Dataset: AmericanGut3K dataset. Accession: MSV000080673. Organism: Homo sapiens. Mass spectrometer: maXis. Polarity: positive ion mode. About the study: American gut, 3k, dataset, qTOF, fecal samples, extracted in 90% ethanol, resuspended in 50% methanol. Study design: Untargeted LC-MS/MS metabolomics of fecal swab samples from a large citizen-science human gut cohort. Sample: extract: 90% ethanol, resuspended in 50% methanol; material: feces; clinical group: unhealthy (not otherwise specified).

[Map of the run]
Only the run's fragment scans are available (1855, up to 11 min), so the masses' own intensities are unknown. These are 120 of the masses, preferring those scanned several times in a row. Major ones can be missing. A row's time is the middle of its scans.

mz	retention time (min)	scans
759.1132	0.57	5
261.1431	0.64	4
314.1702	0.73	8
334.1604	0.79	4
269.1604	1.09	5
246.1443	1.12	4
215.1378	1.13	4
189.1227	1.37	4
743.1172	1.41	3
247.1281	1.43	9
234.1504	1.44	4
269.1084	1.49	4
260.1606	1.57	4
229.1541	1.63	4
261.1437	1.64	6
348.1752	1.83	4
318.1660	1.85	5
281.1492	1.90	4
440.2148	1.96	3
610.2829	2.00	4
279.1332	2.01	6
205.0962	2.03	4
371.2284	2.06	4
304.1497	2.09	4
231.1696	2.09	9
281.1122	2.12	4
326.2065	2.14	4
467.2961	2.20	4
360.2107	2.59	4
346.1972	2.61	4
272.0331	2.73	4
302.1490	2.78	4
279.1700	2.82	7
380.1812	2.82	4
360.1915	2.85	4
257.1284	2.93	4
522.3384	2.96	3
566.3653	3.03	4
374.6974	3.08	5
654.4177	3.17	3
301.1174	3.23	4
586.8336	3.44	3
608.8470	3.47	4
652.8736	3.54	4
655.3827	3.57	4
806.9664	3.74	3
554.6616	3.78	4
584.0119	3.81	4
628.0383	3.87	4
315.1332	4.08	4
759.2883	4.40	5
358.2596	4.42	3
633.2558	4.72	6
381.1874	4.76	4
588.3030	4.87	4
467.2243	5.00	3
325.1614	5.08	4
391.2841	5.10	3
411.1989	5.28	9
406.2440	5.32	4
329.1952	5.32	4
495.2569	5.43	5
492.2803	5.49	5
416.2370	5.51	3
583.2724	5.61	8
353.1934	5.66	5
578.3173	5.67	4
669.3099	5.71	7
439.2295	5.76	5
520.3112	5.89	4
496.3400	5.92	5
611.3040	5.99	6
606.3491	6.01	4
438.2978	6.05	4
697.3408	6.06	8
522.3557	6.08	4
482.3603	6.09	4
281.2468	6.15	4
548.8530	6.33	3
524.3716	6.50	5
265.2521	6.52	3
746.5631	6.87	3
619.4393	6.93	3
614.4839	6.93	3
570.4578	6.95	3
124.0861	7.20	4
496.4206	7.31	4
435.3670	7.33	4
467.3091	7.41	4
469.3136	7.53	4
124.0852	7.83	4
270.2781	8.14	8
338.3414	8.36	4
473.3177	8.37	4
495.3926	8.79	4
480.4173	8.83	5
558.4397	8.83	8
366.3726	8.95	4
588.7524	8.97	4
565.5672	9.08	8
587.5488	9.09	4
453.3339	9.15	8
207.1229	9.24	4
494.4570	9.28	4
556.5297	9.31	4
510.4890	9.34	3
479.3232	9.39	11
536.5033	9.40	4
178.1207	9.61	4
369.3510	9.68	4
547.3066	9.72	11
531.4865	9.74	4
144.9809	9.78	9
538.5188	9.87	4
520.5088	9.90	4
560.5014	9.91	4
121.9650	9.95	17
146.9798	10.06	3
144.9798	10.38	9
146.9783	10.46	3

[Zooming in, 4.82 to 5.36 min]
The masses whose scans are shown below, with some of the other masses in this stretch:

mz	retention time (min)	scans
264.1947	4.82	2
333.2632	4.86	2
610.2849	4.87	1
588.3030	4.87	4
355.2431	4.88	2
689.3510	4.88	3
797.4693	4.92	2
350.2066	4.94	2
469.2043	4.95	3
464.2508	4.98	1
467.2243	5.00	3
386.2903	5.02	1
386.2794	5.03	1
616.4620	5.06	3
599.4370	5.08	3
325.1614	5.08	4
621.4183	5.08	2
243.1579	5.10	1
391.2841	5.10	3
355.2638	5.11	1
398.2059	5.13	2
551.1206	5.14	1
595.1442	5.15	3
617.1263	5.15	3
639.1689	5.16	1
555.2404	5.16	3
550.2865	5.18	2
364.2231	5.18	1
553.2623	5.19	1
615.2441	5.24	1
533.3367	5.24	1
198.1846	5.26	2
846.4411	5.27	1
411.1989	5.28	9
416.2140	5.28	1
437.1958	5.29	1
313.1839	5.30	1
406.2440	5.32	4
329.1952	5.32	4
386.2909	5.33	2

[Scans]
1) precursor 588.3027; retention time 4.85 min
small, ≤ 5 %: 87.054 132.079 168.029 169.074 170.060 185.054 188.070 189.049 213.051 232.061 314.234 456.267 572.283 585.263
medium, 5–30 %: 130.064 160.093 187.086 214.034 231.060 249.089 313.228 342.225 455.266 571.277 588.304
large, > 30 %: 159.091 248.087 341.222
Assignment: Tentatively CCCCCCCCCC(=O)NC(Cc1c[nH]c2ccccc12)C(=O)NC(CC(N)=O)C(=O)NC(CC(=O)O)C(=O)O or a related isomer (C29H41N5O8, [M+H]+). Estimated probability 0.66.
Peaks:
  m/z 588.304 C29H42N5O8+ (precursor)
  m/z 571.277 C29H39N4O8+ loss of NH3
  m/z 341.222 C21H29N2O2+
  m/z 248.087 C8H14N3O6+
  m/z 231.060 C8H11N2O6+
  m/z 188.070 C11H10NO2+
  m/z 187.086 C11H11N2O+
  m/z 159.091 C10H11N2+
  m/z 132.079 C9H10N+
  m/z 130.064 C9H8N+

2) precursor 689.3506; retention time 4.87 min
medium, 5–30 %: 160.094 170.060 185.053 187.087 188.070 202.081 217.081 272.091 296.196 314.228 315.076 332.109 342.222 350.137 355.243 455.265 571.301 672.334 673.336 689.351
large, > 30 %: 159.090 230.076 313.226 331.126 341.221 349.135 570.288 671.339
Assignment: C33H49N6O10+; most likely C33H48N6O10 as [M+H]+. No structure assigned. Estimated probability 0.94. Likely class: Peptidomimetics.
Ranked candidates for C33H48N6O10 [M+H]+:
  0.35 CCCCCCCCCC(=O)NC(Cc1c[nH]c2ccccc12)C(=O)NC(CC(N)=O)C(=O)NC(CC(=O)O)C(=O)NC(C(=O)O)C(C)O
  0.04 CCCCCCCCCC(=O)NC(Cc1c[nH]c2ccccc12)C(=O)NC(CC(=O)O)C(=O)NC(CC(N)=O)C(=O)NC(C(=O)O)C(C)O (in silico)
  0.61 not listed
Peaks:
  m/z 689.351 C33H49N6O10+ (precursor)
  m/z 671.339 C33H47N6O9+ loss of H2O
  m/z 570.288 C29H40N5O7+
  m/z 349.135 C12H21N4O8+
  m/z 341.221 C21H29N2O2+
  m/z 313.226 C20H29N2O+
  m/z 296.196 C15H26N3O3+
  m/z 230.076 C8H12N3O5+
  m/z 202.081 C7H12N3O4+
  m/z 188.070 C11H10NO2+
  m/z 187.087 C11H11N2O+
  m/z 185.053 C5H7N5O3+•
  m/z 170.060 C11H8NO+
  m/z 159.090 C10H11N2+

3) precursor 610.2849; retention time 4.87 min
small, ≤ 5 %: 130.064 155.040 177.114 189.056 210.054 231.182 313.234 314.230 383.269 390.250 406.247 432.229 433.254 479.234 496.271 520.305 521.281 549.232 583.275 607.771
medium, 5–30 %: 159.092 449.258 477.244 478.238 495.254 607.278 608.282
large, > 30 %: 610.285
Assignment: Comes out with scan 1, and the two masses fit one molecule, C29H41N5O8, as [M+H]+ there and [M+Na]+ here. The ion is then C29H41N5NaO8+.
Peaks:
  m/z 549.232 C27H34N4NaO7+ loss of C2H7NO
  m/z 521.281 C27H41N2O8+ loss of C2N3Na
  m/z 495.254 C25H36N4NaO5+
  m/z 231.182 C13H24N2Na+
  m/z 210.054 C13H8NO2+
  m/z 130.064 C9H8N+

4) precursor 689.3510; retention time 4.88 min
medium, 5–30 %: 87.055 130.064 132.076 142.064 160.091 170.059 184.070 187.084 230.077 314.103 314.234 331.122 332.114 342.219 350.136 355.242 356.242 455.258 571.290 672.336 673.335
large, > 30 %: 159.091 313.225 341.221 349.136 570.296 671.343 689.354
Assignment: C33H49N6O10+; most likely C33H48N6O10 as [M+H]+. No structure assigned. Estimated probability 0.94. Likely class: Peptidomimetics.
Ranked candidates for C33H48N6O10 [M+H]+:
  0.35 CCCCCCCCCC(=O)NC(Cc1c[nH]c2ccccc12)C(=O)NC(CC(N)=O)C(=O)NC(CC(=O)O)C(=O)NC(C(=O)O)C(C)O
  0.04 CCCCCCCCCC(=O)NC(Cc1c[nH]c2ccccc12)C(=O)NC(CC(=O)O)C(=O)NC(CC(N)=O)C(=O)NC(C(=O)O)C(C)O (in silico)
  0.61 not listed
Peaks:
  m/z 689.354 C33H49N6O10+ (precursor)
  m/z 570.296 C27H44N3O10+
  m/z 350.136 C21H20NO4+
  m/z 342.219 C25H28N+
  m/z 341.221 C21H29N2O2+
  m/z 314.234 C18H28N5+
  m/z 230.077 C8H12N3O5+
  m/z 170.059 C11H8NO+
  m/z 159.091 C10H11N2+
  m/z 142.064 C10H8N+
  m/z 132.076 C4H10N3O2+
  m/z 130.064 C9H8N+
  m/z 87.055 C3H7N2O+

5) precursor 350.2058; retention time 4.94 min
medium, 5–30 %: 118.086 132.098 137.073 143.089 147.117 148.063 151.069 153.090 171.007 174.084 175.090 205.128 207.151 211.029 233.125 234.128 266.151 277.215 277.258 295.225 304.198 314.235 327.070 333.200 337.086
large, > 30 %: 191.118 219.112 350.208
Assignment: C18H28N3O4+; most likely C18H27N3O4 as [M+H]+. No structure assigned. A better scan would help confirm this. Estimated probability 0.82.
Ranked candidates for C18H27N3O4 [M+H]+:
  0.17 Ala-Phe-Leu, CC(C)CC(NC(=O)C(Cc1ccccc1)NC(=O)C(C)N)C(=O)O
  0.07 Phe-Ala-Leu, CC(C)CC(NC(=O)C(C)NC(=O)C(N)Cc1ccccc1)C(=O)O
  0.76 not listed
Peaks:
  m/z 350.208 C18H28N3O4+ (precursor)
  m/z 277.215 C16H27N3O+•
  m/z 219.112 C12H15N2O2+
  m/z 191.118 C11H15N2O+
  m/z 153.090 C9H13O2+
  m/z 147.117 C11H15+
  m/z 118.086 C5H12NO2+

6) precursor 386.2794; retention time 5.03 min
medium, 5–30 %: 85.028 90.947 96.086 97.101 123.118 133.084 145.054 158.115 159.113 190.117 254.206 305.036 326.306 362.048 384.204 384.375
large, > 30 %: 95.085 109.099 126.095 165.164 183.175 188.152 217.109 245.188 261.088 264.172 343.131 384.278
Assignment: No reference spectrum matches. No confident formula. Low-mass fragments fit 165.164 C12H21+, 97.101 C7H13+, 95.085 C7H11+, 85.028 C4H5O2+.

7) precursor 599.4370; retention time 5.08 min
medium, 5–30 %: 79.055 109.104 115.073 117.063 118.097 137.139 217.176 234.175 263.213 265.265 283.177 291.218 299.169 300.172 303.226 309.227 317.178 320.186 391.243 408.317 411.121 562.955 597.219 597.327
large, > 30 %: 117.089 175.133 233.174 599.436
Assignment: Best ion formula, uncertain: C30H63O11+. A better scan would help confirm this.

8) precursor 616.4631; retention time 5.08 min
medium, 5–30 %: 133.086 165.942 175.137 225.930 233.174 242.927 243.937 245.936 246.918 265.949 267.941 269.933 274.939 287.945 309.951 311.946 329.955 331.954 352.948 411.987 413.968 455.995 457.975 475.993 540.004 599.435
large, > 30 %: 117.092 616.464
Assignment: Best ion formula, uncertain: C30H66NO11+. A better scan would help confirm this. Much of the strong signal is not assigned to this ion.

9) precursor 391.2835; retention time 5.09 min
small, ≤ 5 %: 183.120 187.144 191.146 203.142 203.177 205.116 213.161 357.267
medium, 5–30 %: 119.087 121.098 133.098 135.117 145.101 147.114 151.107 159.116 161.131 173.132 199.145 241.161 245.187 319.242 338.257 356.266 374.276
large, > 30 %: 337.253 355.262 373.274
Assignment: Tentatively 3a,7k-chenodeoxy-cholic-acid, CC(CCC(=O)O)C1CCC2C3C(=O)CC4CC(O)CCC4(C)C3CCC12C or a related isomer (C24H38O4, [M+H]+). Estimated probability 0.66. Likely class: Steroids and steroid derivatives.
Ranked candidates:
  0.30 3a,7k-chenodeoxy-cholic-acid, CC(CCC(=O)O)C1CCC2C3C(=O)CC4CC(O)CCC4(C)C3CCC12C as [M+H]+
  0.09 3beta-Hydroxy-11-oxo-5beta-cholan-24-oic Acid, CC(CCC(=O)O)C1CCC2C3CCC4CC(O)CCC4(C)C3C(=O)CC12C as [M+H]+
  0.08 CC(CCC(=O)O)C1CCC2C3CC(=O)C4CC(O)CCC4(C)C3CCC12C as [M+H]+
  0.05 6a,12a-Dihydroxylithocholic acid, CC(CCC(=O)O)C1CCC2C3CC(O)C4CC(O)CCC4(C)C3CC(O)C12C as [M+H-H2O]+
  0.03 CC(CCC(=O)O)C1CCC2C3CCC4CCCCC4(C)C3C(=O)C(O)C12C as [M+H]+
  0.45 not listed
Peaks:
  m/z 373.274 C24H37O3+ loss of H2O
  m/z 355.262 C24H35O2+ loss of 2 H2O
  m/z 319.242 C24H31+
  m/z 213.161 C16H21+
  m/z 203.177 C15H23+
  m/z 203.142 C14H19O+
  m/z 173.132 C13H17+
  m/z 161.131 C12H17+
  m/z 159.116 C12H15+
  m/z 145.101 C11H13+
  m/z 135.117 C10H15+

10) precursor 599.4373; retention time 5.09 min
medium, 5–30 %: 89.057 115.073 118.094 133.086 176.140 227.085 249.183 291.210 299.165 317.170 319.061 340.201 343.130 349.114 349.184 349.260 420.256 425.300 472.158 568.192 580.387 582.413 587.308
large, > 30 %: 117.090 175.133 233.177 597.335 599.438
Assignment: [M+H]+ of C30H62O11; best candidate, uncertain: PPG (10), CC(O)COC(C)COC(C)COC(C)COC(C)COC(C)COC(C)COC(C)COC(C)COC(C)CO.

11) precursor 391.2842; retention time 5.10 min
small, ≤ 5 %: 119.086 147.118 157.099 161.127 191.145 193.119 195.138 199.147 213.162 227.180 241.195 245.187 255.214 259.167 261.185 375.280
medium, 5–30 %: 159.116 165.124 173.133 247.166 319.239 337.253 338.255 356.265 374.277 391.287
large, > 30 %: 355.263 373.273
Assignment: Likely cholic acid, CC(CCC(=O)O)C1CCC2C3C(O)CC4CC(O)CCC4(C)C3CC(O)C12C or a close isomer (C24H40O5, [M+H-H2O]+). Estimated probability 0.75.
Ranked candidates:
  0.36 cholic acid, CC(CCC(=O)O)C1CCC2C3C(O)CC4CC(O)CCC4(C)C3CC(O)C12C as [M+H-H2O]+
  0.04 CC(CCC(=O)O)C1CCC2C3CCC4CC(O)CCC4(C)C34OC4CC12C as [M+H]+
  0.04 3beta-Hydroxy-11-oxo-5beta-cholan-24-oic Acid, CC(CCC(=O)O)C1CCC2C3CCC4CC(O)CCC4(C)C3C(=O)CC12C as [M+H]+
  0.04 CC(CCC(=O)O)C1CCC2C3C(O)CC4CC(O)CCC4(C)C3C(O)CC12C as [M+H-H2O]+
  0.04 3alpha,12alpha,15alpha-Trihydroxy-5beta-cholan-24-oic Acid, CC(CCC(=O)O)C1CC(O)C2C3CCC4CC(O)CCC4(C)C3CC(O)C12C as [M+H-H2O]+
  0.48 not listed
Peaks:
  m/z 391.287 C24H39O4+ (precursor)
  m/z 373.273 C24H37O3+ loss of H2O
  m/z 355.263 C24H35O2+ loss of 2 H2O
  m/z 337.253 C24H33O+ loss of 3 H2O
  m/z 319.239 C24H31+
  m/z 259.167 C17H23O2+
  m/z 227.180 C17H23+
  m/z 213.162 C16H21+
  m/z 173.133 C13H17+
  m/z 159.116 C12H15+

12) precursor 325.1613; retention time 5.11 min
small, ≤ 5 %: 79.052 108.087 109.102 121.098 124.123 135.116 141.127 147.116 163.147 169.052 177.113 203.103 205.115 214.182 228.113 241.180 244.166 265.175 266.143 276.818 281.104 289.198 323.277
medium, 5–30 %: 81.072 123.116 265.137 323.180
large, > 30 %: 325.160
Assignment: Best ion formula, uncertain: C15H26NaO6+.

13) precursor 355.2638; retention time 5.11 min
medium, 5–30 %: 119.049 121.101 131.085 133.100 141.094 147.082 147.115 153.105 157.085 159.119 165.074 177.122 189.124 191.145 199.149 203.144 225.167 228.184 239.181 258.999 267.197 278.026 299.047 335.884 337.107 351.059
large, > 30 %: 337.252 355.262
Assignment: The ion is C24H35O2+. May be an in-source fragment.

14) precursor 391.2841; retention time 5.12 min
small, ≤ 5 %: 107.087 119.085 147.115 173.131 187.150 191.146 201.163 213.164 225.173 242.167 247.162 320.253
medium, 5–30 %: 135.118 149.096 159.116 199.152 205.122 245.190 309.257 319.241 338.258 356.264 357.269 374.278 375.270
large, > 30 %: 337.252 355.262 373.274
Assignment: [M+H]+ of C24H38O4; best candidate, uncertain: 12-Ketolithocholic acid, CC(CCC(=O)O)C1CCC2C3CCC4CC(O)CCC4(C)C3CC(=O)C12C. Estimated probability 0.57.
Ranked candidates for C24H38O4 [M+H]+:
  0.57 12-Ketolithocholic acid, CC(CCC(=O)O)C1CCC2C3CCC4CC(O)CCC4(C)C3CC(=O)C12C
  0.07 CC(CCC(=O)O)C1CCC2C3CCC4CCCCC4(C)C3C(=O)C(O)C12C
  0.04 3beta-Hydroxy-11-oxo-5beta-cholan-24-oic Acid, CC(CCC(=O)O)C1CCC2C3CCC4CC(O)CCC4(C)C3C(=O)CC12C
  0.04 3a,7k-chenodeoxy-cholic-acid, CC(CCC(=O)O)C1CCC2C3C(=O)CC4CC(O)CCC4(C)C3CCC12C
  0.04 7beta-Hydroxy-12-oxo-5beta-cholan-24-oic Acid, CC(CCC(=O)O)C1CCC2C3C(O)CC4CCCCC4(C)C3CC(=O)C12C
  0.24 not listed
Peaks:
  m/z 373.274 C24H37O3+ loss of H2O
  m/z 355.262 C24H35O2+ loss of 2 H2O
  m/z 337.252 C24H33O+ loss of 3 H2O
  m/z 319.241 C24H31+
  m/z 309.257 C23H33+
  m/z 245.190 C17H25O+
  m/z 205.122 C13H17O2+
  m/z 159.116 C12H15+

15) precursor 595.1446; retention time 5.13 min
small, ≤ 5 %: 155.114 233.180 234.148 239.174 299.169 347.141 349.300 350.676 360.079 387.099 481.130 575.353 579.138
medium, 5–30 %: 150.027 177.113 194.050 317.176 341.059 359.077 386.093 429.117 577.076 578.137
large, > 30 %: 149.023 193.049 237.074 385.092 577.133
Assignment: [M+H]+ of C30H26O13; best candidate, uncertain: O=C(O)c1ccc(C(=O)OCCOC(=O)c2ccc(C(=O)OCCOC(=O)c3ccc(C(=O)OCCO)cc3)cc2)cc1. Estimated probability 0.59.
Ranked candidates for C30H26O13 [M+H]+:
  0.59 O=C(O)c1ccc(C(=O)OCCOC(=O)c2ccc(C(=O)OCCOC(=O)c3ccc(C(=O)OCCO)cc3)cc2)cc1
  0.41 not listed
Peaks:
  m/z 578.137 C30H26O12+•
  m/z 577.133 C30H25O12+ loss of H2O
  m/z 429.117 C22H21O9+
  m/z 385.092 C20H17O8+
  m/z 237.074 C12H13O5+
  m/z 193.049 C10H9O4+
  m/z 149.023 C8H5O3+

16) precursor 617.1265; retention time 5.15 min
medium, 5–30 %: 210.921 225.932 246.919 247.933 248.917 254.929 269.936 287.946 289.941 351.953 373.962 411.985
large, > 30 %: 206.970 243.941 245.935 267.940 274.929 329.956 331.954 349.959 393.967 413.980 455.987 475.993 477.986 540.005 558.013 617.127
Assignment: Comes out with scan 15, and the two masses fit one molecule, C30H26O13, as [M+H]+ there and [M+Na]+ here. Without that clue: Likely inorganic or metal-containing ion. A better scan would help confirm this. Estimated probability 0.78.

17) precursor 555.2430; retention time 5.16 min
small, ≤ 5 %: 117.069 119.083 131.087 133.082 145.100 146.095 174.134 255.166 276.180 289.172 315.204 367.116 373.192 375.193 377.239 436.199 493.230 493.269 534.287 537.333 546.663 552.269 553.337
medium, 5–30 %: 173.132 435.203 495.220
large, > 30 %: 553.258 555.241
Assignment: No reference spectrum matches. No confident formula. Losses from the precursor: C2H4O2 to 495.220. Low-mass fragments fit 173.132 C13H17+, 146.095 C10H12N+, 145.100 C11H13+, 117.069 C9H9+.

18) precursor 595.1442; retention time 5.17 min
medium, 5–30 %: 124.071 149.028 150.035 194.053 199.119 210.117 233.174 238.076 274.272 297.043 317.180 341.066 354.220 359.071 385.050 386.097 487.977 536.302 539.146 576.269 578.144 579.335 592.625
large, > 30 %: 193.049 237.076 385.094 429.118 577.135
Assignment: [M+H]+ of C30H26O13; best candidate, uncertain: O=C(O)c1ccc(C(=O)OCCOC(=O)c2ccc(C(=O)OCCOC(=O)c3ccc(C(=O)OCCO)cc3)cc2)cc1. Estimated probability 0.58.
Ranked candidates for C30H26O13 [M+H]+:
  0.58 O=C(O)c1ccc(C(=O)OCCOC(=O)c2ccc(C(=O)OCCOC(=O)c3ccc(C(=O)OCCO)cc3)cc2)cc1
  0.42 not listed
Peaks:
  m/z 577.135 C30H25O12+ loss of H2O
  m/z 429.118 C22H21O9+
  m/z 341.066 C18H13O7+
  m/z 297.043 C9H13O11+
  m/z 237.076 C12H13O5+
  m/z 193.049 C10H9O4+

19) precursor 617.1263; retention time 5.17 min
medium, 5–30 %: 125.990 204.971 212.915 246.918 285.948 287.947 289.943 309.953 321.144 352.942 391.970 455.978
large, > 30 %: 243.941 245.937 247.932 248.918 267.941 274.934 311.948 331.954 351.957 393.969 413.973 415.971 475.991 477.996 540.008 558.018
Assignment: Elutes with scan 15, and together they fit one molecule, C30H26O13, as [M+H]+ there and [M+Na]+ here. So this ion is probably C30H26NaO13+.

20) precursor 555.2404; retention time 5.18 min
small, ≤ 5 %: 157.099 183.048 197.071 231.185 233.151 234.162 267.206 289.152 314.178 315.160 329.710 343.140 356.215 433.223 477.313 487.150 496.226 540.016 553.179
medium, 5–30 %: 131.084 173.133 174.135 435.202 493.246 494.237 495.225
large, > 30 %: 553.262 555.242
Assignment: Best ion formula, uncertain: C25H40NaO12+. This ion alone may not settle the call.

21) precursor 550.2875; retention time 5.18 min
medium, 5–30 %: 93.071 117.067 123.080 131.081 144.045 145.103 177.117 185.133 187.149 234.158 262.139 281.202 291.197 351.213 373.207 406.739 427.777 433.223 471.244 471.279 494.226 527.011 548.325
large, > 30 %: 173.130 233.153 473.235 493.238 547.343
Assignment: Best ion formula, uncertain: C25H44NO12+. A better scan would help confirm this. Much of the strong signal is not assigned to this ion.

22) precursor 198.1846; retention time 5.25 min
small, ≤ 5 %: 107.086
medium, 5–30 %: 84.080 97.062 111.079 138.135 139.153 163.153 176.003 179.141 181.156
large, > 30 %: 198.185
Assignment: Best ion formula, uncertain: C12H24NO+.

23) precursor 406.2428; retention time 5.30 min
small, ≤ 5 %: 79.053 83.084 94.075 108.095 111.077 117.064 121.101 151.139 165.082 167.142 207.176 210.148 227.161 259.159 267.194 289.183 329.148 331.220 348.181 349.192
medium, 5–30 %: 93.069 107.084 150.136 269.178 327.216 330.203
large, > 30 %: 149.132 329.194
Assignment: C19H36NO8+; most likely C19H32O8 as [M+NH4]+. No structure assigned. Estimated probability 0.97.
Peaks:
  m/z 329.194 C17H29O6+ loss of C2H7NO2
  m/z 327.216 C18H31O5+ loss of CH5NO3
  m/z 269.178 C18H23NO+•
  m/z 267.194 C16H27O3+
  m/z 149.132 C11H17+
  m/z 121.101 C9H13+
  m/z 107.084 C8H11+
  m/z 93.069 C7H9+
  m/z 79.053 C6H7+

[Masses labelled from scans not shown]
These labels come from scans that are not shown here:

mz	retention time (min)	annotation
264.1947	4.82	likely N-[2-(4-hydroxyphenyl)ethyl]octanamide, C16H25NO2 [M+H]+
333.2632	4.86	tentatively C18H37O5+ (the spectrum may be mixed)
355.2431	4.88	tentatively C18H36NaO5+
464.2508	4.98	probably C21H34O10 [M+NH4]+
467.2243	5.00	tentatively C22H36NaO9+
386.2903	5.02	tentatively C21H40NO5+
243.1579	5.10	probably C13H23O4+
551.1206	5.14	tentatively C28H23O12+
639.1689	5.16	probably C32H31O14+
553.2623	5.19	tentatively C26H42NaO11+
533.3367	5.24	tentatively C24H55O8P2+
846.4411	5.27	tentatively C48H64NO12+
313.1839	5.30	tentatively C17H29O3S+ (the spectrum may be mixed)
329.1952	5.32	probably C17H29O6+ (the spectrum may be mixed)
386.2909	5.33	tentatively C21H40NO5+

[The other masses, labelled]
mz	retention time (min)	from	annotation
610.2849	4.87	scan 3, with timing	probably [M+Na]+ of the molecule that gives 588.3030 (C29H41N5O8)
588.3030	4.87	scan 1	tentatively CCCCCCCCCC(=O)NC(Cc1c[nH]c2ccccc12)C(=O)NC(CC(N)=O)C(=O)NC(CC(=O)O)C(=O)O or an isomer, C29H41N5O8 [M+H]+
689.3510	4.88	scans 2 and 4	probably C33H48N6O10 [M+H]+
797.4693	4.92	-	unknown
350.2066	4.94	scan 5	probably C18H27N3O4 [M+H]+
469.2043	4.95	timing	probably [M+Na]+ of the molecule that gives 464.2508 (C21H34O10)
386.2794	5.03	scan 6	unknown
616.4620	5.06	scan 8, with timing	probably [M+NH4]+ of the molecule that gives 599.4370 (tentatively PPG (10)), usually a lab contaminant
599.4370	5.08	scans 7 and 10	tentatively PPG (10), C30H62O11 [M+H]+, usually a lab contaminant
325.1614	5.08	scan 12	tentatively C15H26NaO6+
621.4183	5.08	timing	probably [M+Na]+ of the molecule that gives 599.4370 (tentatively PPG (10)), usually a lab contaminant
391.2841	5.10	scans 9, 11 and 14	likely cholic acid or an isomer, C24H40O5 [M+H-H2O]+
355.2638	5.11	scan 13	probably C24H35O2+
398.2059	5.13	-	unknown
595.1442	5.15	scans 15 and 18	tentatively O=C(O)c1ccc(C(=O)OCCOC(=O)c2ccc(C(=O)OCCOC(=O)c3ccc(C(=O)OCCO)cc3)cc2)cc1, C30H26O13 [M+H]+, usually a lab contaminant
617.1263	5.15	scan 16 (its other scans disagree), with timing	probably [M+Na]+ of the molecule that gives 595.1442 (C30H26O13), usually a lab contaminant
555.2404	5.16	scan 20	tentatively C25H40NaO12+
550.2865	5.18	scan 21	tentatively C25H44NO12+ (the spectrum may be mixed)
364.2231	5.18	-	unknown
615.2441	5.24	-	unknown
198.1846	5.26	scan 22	tentatively C12H24NO+
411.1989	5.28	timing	probably [M+Na]+ of the molecule that gives 406.2440 (C19H32O8)
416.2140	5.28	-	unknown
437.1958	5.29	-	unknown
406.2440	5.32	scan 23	probably C19H32O8 [M+NH4]+

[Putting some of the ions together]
- At 4.87 min, 2 masses probably come from one molecule, tentatively CCCCCCCCCC(=O)NC(Cc1c[nH]c2ccccc12)C(=O)NC(CC(N)=O)C(=O)NC(CC(=O)O)C(=O)O or an isomer (C29H41N5O8): 588.3030 [M+H]+ and 610.2849 [M+Na]+.
- At 4.98 min, 2 masses probably come from one molecule, C21H34O10: 464.2508 [M+NH4]+ and 469.2043 [M+Na]+.
- At 5.08 min, 3 masses probably come from one molecule, tentatively PPG (10) (C30H62O11), usually a lab contaminant: 599.4370 [M+H]+, 621.4183 [M+Na]+ and 616.4620 [M+NH4]+.
- At 5.15 min, 2 masses probably come from one molecule, tentatively O=C(O)c1ccc(C(=O)OCCOC(=O)c2ccc(C(=O)OCCOC(=O)c3ccc(C(=O)OCCO)cc3)cc2)cc1 (C30H26O13), usually a lab contaminant: 595.1442 [M+H]+ and 617.1263 [M+Na]+.
- At 5.32 min, 2 masses probably come from one molecule, C19H32O8: 406.2440 [M+NH4]+ and 411.1989 [M+Na]+.